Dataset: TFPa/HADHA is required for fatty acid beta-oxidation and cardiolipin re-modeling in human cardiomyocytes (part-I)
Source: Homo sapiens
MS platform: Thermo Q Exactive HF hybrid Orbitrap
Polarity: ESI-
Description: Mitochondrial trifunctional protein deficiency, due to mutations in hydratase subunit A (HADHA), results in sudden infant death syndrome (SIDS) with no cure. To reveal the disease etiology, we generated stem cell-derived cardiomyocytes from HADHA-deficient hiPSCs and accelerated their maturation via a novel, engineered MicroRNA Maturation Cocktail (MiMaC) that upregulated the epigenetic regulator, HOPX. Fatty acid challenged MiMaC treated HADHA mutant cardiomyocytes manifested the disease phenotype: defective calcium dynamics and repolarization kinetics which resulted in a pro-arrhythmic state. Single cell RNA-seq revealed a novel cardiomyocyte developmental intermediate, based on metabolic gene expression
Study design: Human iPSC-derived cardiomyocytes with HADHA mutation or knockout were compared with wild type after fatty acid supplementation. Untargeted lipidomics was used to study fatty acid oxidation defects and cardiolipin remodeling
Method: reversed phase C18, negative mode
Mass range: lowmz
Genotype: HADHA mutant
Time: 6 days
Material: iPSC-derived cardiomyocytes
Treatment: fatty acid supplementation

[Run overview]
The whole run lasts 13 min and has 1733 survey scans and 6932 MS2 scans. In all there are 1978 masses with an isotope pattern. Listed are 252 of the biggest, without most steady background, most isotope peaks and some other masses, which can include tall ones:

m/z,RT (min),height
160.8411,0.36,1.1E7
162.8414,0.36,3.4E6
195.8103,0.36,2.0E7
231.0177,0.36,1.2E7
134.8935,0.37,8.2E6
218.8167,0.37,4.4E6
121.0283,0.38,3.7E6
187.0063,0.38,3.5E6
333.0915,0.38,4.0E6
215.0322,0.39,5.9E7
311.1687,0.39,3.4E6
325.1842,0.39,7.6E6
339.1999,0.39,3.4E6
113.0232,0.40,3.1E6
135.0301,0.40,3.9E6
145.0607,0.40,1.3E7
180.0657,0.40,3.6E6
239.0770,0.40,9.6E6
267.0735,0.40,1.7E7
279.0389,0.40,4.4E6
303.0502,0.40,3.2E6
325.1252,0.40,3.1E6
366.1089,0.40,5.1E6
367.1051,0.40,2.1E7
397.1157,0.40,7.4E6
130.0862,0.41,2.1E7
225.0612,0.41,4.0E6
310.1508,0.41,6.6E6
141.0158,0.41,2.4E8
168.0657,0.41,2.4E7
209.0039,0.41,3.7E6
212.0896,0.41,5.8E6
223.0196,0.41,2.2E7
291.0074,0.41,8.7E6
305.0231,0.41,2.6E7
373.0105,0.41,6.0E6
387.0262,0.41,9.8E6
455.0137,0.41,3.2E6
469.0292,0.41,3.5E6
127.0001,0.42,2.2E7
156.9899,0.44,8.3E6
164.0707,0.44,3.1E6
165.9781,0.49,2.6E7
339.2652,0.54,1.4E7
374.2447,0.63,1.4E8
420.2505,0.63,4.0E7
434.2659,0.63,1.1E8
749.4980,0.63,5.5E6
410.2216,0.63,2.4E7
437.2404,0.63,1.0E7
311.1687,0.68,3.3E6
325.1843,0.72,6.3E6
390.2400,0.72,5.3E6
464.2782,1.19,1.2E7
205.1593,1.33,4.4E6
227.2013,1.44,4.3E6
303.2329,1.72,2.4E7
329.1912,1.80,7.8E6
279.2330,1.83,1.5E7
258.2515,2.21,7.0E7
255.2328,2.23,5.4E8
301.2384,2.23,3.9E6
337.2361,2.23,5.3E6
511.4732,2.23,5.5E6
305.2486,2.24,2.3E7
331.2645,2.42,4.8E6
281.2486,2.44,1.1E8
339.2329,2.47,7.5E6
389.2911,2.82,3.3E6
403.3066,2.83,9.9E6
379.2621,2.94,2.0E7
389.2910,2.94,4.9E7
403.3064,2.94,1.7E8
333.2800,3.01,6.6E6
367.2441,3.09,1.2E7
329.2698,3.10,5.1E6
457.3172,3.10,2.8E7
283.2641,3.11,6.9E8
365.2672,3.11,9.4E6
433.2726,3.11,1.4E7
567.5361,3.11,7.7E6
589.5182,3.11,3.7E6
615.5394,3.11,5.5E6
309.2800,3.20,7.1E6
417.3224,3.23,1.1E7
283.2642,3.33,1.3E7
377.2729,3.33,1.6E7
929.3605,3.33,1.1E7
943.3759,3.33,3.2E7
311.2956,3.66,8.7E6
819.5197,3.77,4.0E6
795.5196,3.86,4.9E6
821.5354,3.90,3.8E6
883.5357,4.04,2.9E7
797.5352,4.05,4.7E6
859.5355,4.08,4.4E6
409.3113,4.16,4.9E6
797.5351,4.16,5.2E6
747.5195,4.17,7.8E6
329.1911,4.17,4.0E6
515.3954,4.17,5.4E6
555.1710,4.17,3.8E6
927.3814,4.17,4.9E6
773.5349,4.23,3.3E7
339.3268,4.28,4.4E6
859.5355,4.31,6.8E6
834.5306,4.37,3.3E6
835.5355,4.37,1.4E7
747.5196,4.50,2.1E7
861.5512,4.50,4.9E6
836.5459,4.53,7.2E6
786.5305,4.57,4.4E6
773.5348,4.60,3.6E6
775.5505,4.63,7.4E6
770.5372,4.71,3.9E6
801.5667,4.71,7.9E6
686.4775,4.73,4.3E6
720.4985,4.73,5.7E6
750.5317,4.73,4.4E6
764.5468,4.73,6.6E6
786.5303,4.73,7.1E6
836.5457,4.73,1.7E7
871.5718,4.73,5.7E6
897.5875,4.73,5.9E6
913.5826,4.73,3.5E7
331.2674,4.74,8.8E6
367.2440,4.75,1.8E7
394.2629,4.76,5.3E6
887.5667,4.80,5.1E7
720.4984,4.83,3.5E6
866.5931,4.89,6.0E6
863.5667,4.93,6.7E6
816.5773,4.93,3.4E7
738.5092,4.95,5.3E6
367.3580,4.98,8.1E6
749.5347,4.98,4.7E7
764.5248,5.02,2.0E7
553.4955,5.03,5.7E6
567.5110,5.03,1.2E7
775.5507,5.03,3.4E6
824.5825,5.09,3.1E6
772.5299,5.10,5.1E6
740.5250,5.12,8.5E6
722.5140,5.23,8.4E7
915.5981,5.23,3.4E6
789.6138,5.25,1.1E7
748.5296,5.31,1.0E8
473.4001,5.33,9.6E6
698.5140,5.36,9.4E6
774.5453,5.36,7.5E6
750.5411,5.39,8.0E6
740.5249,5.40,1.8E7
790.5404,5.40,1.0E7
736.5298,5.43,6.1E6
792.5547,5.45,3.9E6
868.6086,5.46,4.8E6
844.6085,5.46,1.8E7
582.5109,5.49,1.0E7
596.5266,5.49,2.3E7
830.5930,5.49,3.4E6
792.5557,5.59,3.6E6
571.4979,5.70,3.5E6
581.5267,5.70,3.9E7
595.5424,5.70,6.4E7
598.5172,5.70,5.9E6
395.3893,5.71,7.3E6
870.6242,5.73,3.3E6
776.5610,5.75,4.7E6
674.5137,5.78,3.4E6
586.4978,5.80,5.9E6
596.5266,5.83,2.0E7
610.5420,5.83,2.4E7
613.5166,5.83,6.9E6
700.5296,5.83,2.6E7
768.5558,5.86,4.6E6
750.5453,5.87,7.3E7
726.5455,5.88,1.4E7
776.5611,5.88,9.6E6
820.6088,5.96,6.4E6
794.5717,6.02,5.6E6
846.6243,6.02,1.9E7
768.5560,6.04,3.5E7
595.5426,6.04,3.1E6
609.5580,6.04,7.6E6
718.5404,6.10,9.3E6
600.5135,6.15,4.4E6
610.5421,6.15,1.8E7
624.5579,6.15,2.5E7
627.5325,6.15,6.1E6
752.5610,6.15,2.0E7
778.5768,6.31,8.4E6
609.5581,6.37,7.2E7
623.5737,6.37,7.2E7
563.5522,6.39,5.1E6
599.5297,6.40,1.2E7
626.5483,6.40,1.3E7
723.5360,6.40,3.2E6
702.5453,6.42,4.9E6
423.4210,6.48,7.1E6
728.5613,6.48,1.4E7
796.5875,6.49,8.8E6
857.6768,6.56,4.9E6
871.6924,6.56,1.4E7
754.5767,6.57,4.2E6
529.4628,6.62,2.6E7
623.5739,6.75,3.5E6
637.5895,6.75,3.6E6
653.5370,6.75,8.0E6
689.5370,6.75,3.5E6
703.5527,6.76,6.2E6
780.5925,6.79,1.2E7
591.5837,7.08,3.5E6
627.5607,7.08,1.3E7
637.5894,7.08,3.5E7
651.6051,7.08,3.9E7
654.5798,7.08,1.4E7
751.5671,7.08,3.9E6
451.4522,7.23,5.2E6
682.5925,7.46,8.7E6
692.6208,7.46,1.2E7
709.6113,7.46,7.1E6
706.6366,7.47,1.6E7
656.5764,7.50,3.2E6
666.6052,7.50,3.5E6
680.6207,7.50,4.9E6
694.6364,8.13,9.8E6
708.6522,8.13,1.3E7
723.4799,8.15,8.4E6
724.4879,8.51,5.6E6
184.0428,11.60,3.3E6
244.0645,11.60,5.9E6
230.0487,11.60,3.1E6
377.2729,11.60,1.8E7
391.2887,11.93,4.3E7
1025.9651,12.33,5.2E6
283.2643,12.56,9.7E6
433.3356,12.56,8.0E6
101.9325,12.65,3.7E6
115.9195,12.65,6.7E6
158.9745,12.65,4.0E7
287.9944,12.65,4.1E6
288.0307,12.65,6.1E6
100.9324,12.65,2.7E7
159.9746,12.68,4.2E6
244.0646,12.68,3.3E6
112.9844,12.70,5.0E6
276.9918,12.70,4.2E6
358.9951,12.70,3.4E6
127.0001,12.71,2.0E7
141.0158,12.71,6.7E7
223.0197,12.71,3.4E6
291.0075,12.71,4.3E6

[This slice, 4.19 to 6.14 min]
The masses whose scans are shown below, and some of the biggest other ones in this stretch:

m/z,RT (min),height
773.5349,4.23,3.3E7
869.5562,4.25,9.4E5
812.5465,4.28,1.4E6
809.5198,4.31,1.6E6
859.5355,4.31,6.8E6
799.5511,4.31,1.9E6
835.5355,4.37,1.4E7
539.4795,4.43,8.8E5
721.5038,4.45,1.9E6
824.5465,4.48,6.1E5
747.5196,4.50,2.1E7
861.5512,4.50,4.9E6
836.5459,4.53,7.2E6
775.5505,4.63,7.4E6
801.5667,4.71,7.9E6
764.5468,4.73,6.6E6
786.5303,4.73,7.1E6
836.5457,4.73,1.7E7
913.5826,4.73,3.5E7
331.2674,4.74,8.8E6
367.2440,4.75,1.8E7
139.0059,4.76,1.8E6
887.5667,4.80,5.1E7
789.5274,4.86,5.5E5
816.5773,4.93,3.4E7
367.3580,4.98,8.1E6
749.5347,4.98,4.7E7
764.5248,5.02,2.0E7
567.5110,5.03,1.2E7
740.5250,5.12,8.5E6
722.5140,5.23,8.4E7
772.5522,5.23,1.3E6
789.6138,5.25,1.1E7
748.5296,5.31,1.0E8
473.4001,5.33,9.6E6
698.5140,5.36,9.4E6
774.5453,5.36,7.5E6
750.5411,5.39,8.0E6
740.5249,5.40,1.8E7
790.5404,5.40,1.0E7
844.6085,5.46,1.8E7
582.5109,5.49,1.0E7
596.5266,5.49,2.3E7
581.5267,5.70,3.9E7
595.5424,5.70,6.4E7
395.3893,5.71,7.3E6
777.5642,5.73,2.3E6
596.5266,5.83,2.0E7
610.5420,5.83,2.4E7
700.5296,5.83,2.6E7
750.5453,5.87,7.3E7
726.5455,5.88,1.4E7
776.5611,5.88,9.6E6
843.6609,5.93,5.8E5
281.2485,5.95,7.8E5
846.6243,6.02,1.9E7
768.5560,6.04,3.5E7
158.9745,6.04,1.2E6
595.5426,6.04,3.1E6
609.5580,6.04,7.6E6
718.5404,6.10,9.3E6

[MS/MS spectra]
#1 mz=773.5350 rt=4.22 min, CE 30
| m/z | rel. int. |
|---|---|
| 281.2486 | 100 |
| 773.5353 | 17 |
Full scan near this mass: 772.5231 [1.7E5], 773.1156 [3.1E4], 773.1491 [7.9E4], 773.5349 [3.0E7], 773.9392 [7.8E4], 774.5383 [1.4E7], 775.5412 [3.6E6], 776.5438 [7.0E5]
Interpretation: C42H78O10P-; most likely C42H79O10P as [M-H]-. No structure assigned. (p = 0.93). Likely class: Glycerophospholipids.
Peak assignments: 281.2486 = C18H33O2- | 773.5353 = C42H78O10P- (precursor)

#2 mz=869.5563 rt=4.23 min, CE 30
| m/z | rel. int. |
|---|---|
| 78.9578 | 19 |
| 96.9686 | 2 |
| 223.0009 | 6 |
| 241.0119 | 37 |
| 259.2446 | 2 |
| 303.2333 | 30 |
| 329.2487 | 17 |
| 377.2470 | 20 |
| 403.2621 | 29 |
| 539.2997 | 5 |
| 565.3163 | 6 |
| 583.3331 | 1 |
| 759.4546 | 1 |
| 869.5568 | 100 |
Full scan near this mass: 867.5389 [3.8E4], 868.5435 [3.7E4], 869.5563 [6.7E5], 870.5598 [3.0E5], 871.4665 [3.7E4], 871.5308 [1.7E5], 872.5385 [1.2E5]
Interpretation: The ion is C47H82O12P-. (p = 1.00). Likely class: Glycerophospholipids.
Peak assignments: 223.0009 = C6H8O7P- | 241.0119 = C6H10O8P- | 303.2333 = C20H31O2- | 329.2487 = C22H33O2- | 377.2470 = C19H38O5P- | 403.2621 = C21H40O5P- | 539.2997 = C25H48O10P- | 565.3163 = C27H50O10P- | 869.5568 = C47H82O12P- (precursor)

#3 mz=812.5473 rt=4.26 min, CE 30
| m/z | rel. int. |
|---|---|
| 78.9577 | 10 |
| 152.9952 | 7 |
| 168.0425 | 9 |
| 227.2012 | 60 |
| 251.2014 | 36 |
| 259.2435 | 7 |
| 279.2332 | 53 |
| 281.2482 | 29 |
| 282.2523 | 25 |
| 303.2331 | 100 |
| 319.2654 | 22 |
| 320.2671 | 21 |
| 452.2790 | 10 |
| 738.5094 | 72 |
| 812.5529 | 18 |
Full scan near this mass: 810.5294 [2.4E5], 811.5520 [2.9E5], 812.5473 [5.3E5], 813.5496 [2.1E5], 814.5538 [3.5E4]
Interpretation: PC 34:4, C42H76NO8P, [M+CH3COO]-; phosphatidylcholine by its class-specific fragments.
Peak assignments: 152.9952 = C3H6O5P- | 168.0425 = C4H11NO4P- | 227.2012 = C14H27O2- | 251.2014 = C16H27O2- | 259.2435 = C19H31- | 279.2332 = C18H31O2- | 281.2482 = C18H33O2- | 303.2331 = C20H31O2- | 452.2790 = C21H43NO7P- | 738.5094 = C41H73NO8P- loss of C3H6O2 | 812.5529 = C44H79NO10P- (precursor)

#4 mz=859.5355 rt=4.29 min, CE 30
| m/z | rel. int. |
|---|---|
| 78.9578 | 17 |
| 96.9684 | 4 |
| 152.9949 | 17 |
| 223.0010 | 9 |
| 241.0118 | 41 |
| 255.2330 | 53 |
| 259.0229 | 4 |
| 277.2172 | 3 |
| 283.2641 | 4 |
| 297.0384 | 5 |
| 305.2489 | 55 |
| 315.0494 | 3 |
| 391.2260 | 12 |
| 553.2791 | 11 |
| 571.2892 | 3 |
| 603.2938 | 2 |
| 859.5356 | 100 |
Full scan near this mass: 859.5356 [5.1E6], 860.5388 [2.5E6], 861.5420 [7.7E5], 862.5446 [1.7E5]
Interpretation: The fragments point to phosphatidylinositol: PI 16:0_20:3, C45H81O13P, [M-H]-. Chain lengths come from the fragments; sn-positions and double-bond positions are open.
Peak assignments: 152.9949 = C3H6O5P- | 223.0010 = C6H8O7P- | 241.0118 = C6H10O8P- | 255.2330 = C16H31O2- | 259.0229 = C6H12O9P- | 277.2172 = C18H29O2- | 283.2641 = C18H35O2- | 297.0384 = C9H14O9P- | 305.2489 = C20H33O2- | 315.0494 = C9H16O10P- | 391.2260 = C19H36O6P- | 553.2791 = C25H46O11P- | 571.2892 = C25H48O12P- | 603.2938 = C29H48O11P- | 859.5356 = C45H80O13P- (precursor)

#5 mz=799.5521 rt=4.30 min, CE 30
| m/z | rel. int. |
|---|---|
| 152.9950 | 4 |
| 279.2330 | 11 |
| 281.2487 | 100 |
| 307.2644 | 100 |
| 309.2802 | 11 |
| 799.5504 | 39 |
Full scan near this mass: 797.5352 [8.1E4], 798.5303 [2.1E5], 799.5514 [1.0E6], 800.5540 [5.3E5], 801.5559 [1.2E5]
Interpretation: [M-H]- of PG 18:1_20:2, C44H81O10P (rule-based lipid annotation). Double-bond positions are not determined.
Peak assignments: 152.9950 = C3H6O5P- | 279.2330 = C18H31O2- | 281.2487 = C18H33O2- | 307.2644 = C20H35O2- | 309.2802 = C20H37O2- | 799.5504 = C44H80O10P- (precursor)

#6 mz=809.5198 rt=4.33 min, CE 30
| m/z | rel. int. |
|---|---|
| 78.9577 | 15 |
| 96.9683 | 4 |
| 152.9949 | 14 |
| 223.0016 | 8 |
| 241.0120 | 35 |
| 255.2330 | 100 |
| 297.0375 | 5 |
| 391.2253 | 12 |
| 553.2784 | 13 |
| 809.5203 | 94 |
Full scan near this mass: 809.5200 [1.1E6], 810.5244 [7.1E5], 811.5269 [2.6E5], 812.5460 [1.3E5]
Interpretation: Lipid: PI 16:0_16:0 (C41H79O13P, [M-H]-).
Peak assignments: 152.9949 = C3H6O5P- | 223.0016 = C6H8O7P- | 241.0120 = C6H10O8P- | 255.2330 = C16H31O2- | 297.0375 = C9H14O9P- | 391.2253 = C19H36O6P- | 553.2784 = C25H46O11P- | 809.5203 = C41H78O13P- (precursor)

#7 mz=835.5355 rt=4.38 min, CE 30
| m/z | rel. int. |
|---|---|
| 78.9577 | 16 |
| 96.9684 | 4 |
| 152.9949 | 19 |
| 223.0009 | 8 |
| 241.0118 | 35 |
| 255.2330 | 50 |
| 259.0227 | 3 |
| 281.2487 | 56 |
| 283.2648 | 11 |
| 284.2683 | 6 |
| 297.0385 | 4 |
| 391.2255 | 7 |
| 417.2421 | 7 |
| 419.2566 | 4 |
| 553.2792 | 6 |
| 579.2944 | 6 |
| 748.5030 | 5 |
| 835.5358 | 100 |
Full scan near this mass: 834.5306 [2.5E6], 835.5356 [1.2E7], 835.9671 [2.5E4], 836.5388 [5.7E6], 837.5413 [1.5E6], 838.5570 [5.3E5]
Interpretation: Level 3: PI 16:0_18:1 | C43H81O13P | [M-H]-.
Peak assignments: 152.9949 = C3H6O5P- | 223.0009 = C6H8O7P- | 241.0118 = C6H10O8P- | 255.2330 = C16H31O2- | 259.0227 = C6H12O9P- | 281.2487 = C18H33O2- | 283.2648 = C18H35O2- | 297.0385 = C9H14O9P- | 391.2255 = C19H36O6P- | 417.2421 = C21H38O6P- | 419.2566 = C21H40O6P- | 553.2792 = C25H46O11P- | 579.2944 = C27H48O11P- | 835.5358 = C43H80O13P- (precursor)

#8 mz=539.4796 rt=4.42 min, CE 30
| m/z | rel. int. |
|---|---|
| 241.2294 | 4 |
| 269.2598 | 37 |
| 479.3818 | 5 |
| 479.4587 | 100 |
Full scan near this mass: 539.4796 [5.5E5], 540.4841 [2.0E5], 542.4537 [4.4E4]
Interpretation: Level 4: C32H63N2O4-.
Peak assignments: 241.2294 = C14H29N2O- | 269.2598 = C16H33N2O- | 479.4587 = C30H59N2O2- loss of C2H4O2

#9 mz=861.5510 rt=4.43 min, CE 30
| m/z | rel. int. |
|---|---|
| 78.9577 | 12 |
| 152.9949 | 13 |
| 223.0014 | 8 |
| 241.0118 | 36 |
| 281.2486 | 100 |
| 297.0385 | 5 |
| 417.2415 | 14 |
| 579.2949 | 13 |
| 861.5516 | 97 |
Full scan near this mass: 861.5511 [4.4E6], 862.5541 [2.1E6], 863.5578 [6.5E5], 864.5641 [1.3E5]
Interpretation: PI 18:1_18:1, C45H83O13P, [M-H]-; phosphatidylinositol by its class-specific fragments. Double-bond positions are not determined.
Peak assignments: 152.9949 = C3H6O5P- | 223.0014 = C6H8O7P- | 241.0118 = C6H10O8P- | 281.2486 = C18H33O2- | 297.0385 = C9H14O9P- | 417.2415 = C21H38O6P- | 579.2949 = C27H48O11P- | 861.5516 = C45H82O13P- (precursor)

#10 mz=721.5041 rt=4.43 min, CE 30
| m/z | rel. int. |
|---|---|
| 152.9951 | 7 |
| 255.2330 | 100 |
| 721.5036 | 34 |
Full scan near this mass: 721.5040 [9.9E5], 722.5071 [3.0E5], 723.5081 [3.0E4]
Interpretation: phosphatidylglycerol (or its isomer BMP); PG 16:0_16:0; C38H75O10P; [M-H]-.
Peak assignments: 152.9951 = C3H6O5P- | 255.2330 = C16H31O2- | 721.5036 = C38H74O10P- (precursor)

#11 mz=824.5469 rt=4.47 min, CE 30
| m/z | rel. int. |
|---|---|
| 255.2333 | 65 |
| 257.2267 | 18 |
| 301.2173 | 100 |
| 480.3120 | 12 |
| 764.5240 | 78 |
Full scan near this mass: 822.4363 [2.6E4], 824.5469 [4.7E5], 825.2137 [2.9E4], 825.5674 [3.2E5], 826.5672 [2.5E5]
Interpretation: PC 16:0_20:5, C44H78NO8P, [M+HCOO]-; phosphatidylcholine by its class-specific fragments. Chain lengths come from the fragments; sn-positions and double-bond positions are open.
Peak assignments: 255.2333 = C16H31O2- | 257.2267 = C19H29- | 301.2173 = C20H29O2- | 764.5240 = C43H75NO8P- loss of C2H4O2

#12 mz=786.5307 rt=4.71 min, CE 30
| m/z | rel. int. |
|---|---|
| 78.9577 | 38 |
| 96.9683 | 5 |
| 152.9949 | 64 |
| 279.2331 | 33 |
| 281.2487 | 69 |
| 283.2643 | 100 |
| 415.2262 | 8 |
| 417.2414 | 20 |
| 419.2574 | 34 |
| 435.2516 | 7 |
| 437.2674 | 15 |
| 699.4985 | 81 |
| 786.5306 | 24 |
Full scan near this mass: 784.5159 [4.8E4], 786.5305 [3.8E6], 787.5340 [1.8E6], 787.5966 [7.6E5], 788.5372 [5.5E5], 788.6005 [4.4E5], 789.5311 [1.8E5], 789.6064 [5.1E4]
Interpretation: Level 3: PS 36:2 | C42H78NO10P | [M-H]-.
Peak assignments: 152.9949 = C3H6O5P- | 279.2331 = C18H31O2- | 281.2487 = C18H33O2- | 283.2643 = C18H35O2- | 415.2262 = C21H36O6P- | 417.2414 = C21H38O6P- | 419.2574 = C21H40O6P- | 435.2516 = C21H40O7P- | 437.2674 = C21H42O7P- | 699.4985 = C39H72O8P- loss of C3H5NO2 | 786.5306 = C42H77NO10P- (precursor)

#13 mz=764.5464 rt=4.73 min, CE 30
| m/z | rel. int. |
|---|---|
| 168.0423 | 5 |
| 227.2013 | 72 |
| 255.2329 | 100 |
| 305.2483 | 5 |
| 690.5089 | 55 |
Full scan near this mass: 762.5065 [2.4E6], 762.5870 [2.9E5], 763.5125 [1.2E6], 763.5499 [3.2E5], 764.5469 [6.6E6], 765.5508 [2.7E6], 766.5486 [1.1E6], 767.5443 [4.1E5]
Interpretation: phosphatidylcholine; PC 14:0_16:0; C38H76NO8P; [M+CH3COO]-. The spectrum gives chain length, not branching or attachment site.
Peak assignments: 168.0423 = C4H11NO4P- | 227.2013 = C14H27O2- | 255.2329 = C16H31O2- | 305.2483 = C20H33O2- | 690.5089 = C37H73NO8P- loss of C3H6O2

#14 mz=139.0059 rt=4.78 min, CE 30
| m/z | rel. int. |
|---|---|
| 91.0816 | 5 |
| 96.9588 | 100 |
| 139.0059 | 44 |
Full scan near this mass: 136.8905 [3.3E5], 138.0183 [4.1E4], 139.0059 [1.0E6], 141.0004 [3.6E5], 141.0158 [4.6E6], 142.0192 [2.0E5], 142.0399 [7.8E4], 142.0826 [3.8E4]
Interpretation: Likely inorganic or metal-containing ion. (p = 0.65)

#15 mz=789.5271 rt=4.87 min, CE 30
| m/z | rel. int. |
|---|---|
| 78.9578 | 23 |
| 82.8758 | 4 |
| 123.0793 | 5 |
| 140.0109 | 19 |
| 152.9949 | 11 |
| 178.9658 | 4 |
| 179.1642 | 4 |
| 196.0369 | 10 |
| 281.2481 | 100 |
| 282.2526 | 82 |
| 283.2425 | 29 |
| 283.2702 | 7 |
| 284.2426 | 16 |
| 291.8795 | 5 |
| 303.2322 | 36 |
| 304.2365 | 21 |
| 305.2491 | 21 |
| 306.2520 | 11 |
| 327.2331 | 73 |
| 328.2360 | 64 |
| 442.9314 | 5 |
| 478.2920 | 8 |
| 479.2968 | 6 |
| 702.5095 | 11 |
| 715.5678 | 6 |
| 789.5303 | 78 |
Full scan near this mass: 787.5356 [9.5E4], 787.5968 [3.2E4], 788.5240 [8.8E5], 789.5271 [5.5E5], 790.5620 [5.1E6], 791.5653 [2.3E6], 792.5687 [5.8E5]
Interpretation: [M-H]- of PE 40:7, C45H76NO8P. The selected precursor is its M+1 isotope peak. (p = 0.93)

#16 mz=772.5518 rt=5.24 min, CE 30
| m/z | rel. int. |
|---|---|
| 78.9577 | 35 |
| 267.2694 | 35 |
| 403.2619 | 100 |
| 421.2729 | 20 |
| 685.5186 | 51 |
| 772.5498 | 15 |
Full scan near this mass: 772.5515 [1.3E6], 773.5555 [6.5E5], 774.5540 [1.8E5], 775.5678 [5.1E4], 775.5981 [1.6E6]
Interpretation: A weak lead: PS O-36:2, C42H80NO9P, [M-H]-. (p = 0.55).
Peak assignments: 267.2694 = C18H35O- | 403.2619 = C21H40O5P- | 421.2729 = C21H42O6P- | 685.5186 = C39H74O7P- loss of C3H5NO2 | 772.5498 = C42H79NO9P- (precursor)

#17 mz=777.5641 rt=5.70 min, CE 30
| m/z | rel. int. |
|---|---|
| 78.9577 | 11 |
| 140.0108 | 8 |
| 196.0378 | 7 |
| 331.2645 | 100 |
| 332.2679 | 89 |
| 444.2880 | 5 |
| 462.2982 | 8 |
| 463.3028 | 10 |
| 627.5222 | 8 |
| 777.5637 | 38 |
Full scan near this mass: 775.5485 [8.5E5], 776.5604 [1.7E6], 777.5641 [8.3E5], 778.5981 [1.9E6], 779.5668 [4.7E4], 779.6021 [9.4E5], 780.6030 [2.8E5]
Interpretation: The ion is C45H79NO7P-. The selected precursor is its M+1 isotope peak.

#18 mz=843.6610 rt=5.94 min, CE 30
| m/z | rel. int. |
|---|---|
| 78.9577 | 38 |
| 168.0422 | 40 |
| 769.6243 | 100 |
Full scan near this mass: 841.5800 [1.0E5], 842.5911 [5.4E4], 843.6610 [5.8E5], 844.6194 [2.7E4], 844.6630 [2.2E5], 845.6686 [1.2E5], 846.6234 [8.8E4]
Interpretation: Ion formula probably C47H92N2O8P-. (p = 0.82). Likely class: Sphingolipids.
Peak assignments: 168.0422 = C4H11NO4P- | 769.6243 = C44H86N2O6P- loss of C3H6O2

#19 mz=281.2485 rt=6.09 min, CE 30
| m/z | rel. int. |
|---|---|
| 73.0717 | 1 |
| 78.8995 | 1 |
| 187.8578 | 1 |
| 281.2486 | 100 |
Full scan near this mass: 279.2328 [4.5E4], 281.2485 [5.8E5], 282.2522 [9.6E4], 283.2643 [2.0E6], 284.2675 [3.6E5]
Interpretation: The ion is C18H33O2-. Possibly formed in the source.

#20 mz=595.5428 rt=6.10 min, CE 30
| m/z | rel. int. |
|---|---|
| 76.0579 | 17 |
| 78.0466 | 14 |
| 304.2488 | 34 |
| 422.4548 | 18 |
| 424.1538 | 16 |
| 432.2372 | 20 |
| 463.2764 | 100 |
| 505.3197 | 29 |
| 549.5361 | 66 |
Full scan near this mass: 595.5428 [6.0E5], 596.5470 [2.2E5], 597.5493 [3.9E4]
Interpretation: The ion is C36H71N2O4-. This scan alone may not settle the call. Much of the strong signal is not assigned to this ion.

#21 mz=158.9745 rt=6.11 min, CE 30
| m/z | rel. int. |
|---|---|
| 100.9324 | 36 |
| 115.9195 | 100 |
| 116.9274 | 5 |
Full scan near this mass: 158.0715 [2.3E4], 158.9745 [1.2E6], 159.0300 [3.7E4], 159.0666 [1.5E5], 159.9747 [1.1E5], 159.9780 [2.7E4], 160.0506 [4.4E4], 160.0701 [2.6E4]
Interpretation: Likely inorganic or metal-containing ion. (p = 0.80)

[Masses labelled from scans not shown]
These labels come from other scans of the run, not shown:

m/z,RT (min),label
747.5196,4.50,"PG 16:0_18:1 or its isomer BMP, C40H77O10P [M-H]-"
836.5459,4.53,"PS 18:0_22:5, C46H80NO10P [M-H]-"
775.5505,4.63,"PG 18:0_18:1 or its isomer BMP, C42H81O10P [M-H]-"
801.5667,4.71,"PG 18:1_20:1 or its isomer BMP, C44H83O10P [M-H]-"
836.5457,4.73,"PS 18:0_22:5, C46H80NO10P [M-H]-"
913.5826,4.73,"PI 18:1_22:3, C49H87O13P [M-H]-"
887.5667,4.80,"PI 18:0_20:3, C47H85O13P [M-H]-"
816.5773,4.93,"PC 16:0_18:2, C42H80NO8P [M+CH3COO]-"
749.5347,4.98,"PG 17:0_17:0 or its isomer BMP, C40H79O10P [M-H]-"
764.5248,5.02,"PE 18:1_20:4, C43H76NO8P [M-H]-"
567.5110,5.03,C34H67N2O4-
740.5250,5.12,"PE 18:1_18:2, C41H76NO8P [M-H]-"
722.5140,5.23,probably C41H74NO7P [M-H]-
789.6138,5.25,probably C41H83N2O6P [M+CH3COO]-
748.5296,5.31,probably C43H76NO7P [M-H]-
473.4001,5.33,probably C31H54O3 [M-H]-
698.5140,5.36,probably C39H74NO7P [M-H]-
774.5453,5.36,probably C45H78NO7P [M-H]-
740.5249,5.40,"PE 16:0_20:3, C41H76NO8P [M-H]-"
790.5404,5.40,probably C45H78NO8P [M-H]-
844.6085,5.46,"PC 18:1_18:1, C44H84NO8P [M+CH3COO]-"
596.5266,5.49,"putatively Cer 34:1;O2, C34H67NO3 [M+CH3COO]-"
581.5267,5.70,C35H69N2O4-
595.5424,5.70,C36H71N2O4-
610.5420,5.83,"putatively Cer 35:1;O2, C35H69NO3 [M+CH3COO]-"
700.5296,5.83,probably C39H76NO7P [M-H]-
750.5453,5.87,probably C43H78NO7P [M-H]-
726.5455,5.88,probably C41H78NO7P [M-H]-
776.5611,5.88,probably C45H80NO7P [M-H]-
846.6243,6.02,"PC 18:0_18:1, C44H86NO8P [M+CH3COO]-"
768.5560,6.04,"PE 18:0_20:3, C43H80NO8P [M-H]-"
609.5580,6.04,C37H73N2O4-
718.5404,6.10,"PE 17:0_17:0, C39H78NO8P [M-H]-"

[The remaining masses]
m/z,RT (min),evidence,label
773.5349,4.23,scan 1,probably C42H79O10P [M-H]-
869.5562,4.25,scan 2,C47H82O12P-
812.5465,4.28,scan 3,"PC 34:4, C42H76NO8P [M+CH3COO]-"
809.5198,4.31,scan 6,"PI 16:0_16:0, C41H79O13P [M-H]-"
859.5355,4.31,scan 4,"PI 16:0_20:3, C45H81O13P [M-H]-"
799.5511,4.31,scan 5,"PG 18:1_20:2 or its isomer BMP, C44H81O10P [M-H]-"
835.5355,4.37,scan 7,"PI 16:0_18:1, C43H81O13P [M-H]-"
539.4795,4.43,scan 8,C32H63N2O4-
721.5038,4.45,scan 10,"PG 16:0_16:0 or its isomer BMP, C38H75O10P [M-H]-"
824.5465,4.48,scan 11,"PC 16:0_20:5, C44H78NO8P [M+HCOO]-"
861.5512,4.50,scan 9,"PI 18:1_18:1, C45H83O13P [M-H]-"
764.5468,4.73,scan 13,"PC 14:0_16:0, C38H76NO8P [M+CH3COO]-"
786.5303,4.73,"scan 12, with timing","PS 36:2, C42H78NO10P [M-H]-, though it may just be [M-H+CH3COONa]- of the molecule that gives 764.5468 (PC 14:0_16:0)"
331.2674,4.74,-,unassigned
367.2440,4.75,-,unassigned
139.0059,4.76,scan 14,probably an inorganic or metal-containing ion
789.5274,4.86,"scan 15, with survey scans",probably an isotope peak of 788.5236
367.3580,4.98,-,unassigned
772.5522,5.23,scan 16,"tentatively PS O-36:2, C42H80NO9P [M-H]-"
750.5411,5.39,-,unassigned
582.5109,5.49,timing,probably [M+HCOO]- of the molecule that gives 596.5266 (putatively Cer 34:1;O2)
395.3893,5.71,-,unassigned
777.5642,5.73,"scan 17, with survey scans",probably an isotope peak of 776.5610
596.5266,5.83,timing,probably [M+HCOO]- of the molecule that gives 610.5420 (putatively Cer 35:1;O2)
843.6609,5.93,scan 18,tentatively C47H92N2O8P-
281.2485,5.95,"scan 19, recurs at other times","probably C18H33O2- (perhaps background, or a peak's tail)"
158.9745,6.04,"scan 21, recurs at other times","probably an inorganic or metal-containing ion (perhaps background, or a peak's tail)"
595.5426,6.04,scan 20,probably C36H71N2O4- (the spectrum may be mixed)

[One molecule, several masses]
- At 5.49 min, 2 masses probably come from one molecule, putatively Cer 34:1;O2 (C34H67NO3): 596.5266 [M+CH3COO]- and 582.5109 [M+HCOO]-.
- At 5.83 min, 2 masses probably come from one molecule, putatively Cer 35:1;O2 (C35H69NO3): 610.5420 [M+CH3COO]- and 596.5266 [M+HCOO]-.